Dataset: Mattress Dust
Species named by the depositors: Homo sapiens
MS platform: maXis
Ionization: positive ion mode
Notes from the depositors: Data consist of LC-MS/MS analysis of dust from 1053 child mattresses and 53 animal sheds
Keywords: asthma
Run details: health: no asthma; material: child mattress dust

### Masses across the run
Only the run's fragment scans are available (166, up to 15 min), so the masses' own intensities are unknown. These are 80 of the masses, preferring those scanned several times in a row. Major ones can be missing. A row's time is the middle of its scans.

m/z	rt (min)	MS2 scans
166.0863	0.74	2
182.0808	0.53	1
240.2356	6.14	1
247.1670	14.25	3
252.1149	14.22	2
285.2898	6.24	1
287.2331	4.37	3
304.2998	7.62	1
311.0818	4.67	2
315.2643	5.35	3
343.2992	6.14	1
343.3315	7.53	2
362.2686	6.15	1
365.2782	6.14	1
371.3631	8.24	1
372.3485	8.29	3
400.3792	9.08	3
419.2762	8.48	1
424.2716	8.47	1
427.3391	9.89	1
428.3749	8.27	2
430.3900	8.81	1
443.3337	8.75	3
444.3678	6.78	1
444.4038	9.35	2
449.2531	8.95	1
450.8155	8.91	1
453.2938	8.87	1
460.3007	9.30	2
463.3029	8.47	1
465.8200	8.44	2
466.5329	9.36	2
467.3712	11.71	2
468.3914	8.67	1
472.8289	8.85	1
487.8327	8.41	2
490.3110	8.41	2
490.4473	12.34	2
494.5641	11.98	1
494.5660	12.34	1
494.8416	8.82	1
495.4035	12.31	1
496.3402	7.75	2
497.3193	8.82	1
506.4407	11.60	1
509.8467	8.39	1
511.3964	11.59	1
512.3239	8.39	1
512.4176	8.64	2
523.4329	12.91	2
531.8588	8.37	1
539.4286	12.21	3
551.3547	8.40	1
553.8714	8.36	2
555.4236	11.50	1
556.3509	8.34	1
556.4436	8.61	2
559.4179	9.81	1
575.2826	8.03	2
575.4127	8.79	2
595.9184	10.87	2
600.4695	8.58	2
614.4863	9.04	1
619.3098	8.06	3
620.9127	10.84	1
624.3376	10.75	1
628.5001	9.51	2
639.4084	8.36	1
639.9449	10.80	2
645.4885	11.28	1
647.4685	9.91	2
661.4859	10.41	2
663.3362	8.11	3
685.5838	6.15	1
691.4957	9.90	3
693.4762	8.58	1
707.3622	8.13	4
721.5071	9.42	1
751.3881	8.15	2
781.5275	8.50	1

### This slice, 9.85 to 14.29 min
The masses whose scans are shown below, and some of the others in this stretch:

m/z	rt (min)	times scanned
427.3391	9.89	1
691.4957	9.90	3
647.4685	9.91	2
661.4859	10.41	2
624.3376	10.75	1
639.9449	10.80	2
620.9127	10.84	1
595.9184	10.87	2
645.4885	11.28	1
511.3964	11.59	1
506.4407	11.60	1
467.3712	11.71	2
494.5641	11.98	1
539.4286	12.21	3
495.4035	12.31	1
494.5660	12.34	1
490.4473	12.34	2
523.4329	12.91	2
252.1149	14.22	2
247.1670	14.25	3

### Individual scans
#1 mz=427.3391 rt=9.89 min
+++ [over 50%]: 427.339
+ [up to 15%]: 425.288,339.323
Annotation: Tentatively 2-[2-[2-(2-pentadecoxyethoxy)ethoxy]ethoxy]ethanol, CCCCCCCCCCCCCCCOCCOCCOCCOCCO or a related isomer (C23H48O5, [M+Na]+). Another ion of the same compound would help confirm this.
Peak formulas, by exact mass:
  m/z 427.339 C23H48NaO5+ (precursor)
  m/z 339.323 C22H43O2+

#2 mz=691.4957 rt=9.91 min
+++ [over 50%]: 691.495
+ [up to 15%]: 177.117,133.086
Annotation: C35H72NaO11+; most likely C35H72O11 as [M+Na]+. No structure assigned. Another ion of the same compound would help confirm this.
Peak formulas, by exact mass:
  m/z 691.495 C35H72NaO11+ (precursor)
  m/z 133.086 C6H13O3+

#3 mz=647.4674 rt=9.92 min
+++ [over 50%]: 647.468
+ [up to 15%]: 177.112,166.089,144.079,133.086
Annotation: C33H68NaO10+; most likely C33H68O10 as [M+Na]+. No structure assigned. This scan alone may not settle the call.
Structure candidates for C33H68O10 [M+Na]+, most likely first:
  CCCCCCCCCCCCCCCOCCOCCOCCOCCOCCOCCOCCOCCOCCO, p=17%
  CCCCCCCCCCCCOCC(C)OCC(C)OCC(C)OCCOCCOCCOCCOCCOCCO, p=7%
  CCCCCCCCCCCCCOCCOCCOCCOCCOCCOCCOCCOCCOCCOCC, p=6%
  none of these, p=70%
Peak formulas, by exact mass:
  m/z 647.468 C33H68NaO10+ (precursor)
  m/z 133.086 C6H13O3+

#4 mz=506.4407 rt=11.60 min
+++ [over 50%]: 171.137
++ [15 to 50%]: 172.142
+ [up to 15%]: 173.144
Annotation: Tentative composition C28H60NO6+.
Peak formulas, by exact mass:
  m/z 171.137 C10H19O2+

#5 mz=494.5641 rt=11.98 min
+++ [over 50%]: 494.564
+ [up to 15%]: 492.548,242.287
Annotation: Tentative composition C34H72N+. This scan alone may not settle the call.

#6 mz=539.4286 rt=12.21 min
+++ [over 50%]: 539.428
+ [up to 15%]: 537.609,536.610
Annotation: Tentative composition C30H60NaO6+. Another ion of the same compound would help confirm this.

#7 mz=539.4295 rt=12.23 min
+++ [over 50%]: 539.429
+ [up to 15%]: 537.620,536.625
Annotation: Tentative composition C30H60NaO6+. Another ion of the same compound would help confirm this.

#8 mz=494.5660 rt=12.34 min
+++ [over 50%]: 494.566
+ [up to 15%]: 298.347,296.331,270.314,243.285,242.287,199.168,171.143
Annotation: Tentative composition C34H72N+.
Peak formulas, by exact mass:
  m/z 494.566 C34H72N+ (precursor)
  m/z 298.347 C20H44N+
  m/z 296.331 C20H42N+
  m/z 270.314 C18H40N+
  m/z 242.287 C16H36N+

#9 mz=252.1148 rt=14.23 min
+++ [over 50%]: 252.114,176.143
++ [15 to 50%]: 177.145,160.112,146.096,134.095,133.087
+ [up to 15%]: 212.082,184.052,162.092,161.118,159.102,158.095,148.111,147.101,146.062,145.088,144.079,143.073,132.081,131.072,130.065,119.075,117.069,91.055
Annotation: Ranked ion formulas (unconfirmed): C14H19ClNO+, score 0.44.

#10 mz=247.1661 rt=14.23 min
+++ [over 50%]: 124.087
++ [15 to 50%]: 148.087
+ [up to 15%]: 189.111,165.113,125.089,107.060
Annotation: Tentative composition C12H19N6+.
Peak formulas, by exact mass:
  m/z 189.111 C10H13N4+ (loss of C2H6N2)
  m/z 165.113 C8H13N4+ (loss of C4H6N2)
  m/z 148.087 C8H10N3+ (loss of C4H9N3)
  m/z 124.087 C6H10N3+
  m/z 107.060 C6H7N2+

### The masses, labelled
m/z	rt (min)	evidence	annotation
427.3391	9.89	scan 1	tentatively 2-[2-[2-(2-pentadecoxyethoxy)ethoxy]ethoxy]ethanol or an isomer, C23H48O5 [M+Na]+, usually a lab contaminant
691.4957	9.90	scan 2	probably C35H72O11 [M+Na]+
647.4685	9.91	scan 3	probably C33H68O10 [M+Na]+
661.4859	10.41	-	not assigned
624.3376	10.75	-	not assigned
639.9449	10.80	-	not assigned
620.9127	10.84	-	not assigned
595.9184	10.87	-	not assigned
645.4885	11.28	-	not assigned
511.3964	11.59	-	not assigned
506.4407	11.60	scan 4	tentatively C28H60NO6+
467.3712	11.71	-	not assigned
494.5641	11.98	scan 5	tentatively C34H72N+
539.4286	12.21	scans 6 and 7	tentatively C30H60NaO6+
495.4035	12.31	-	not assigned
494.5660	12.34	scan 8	tentatively C34H72N+
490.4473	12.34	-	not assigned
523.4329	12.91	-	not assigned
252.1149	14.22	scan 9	not assigned
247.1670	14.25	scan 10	tentatively C12H19N6+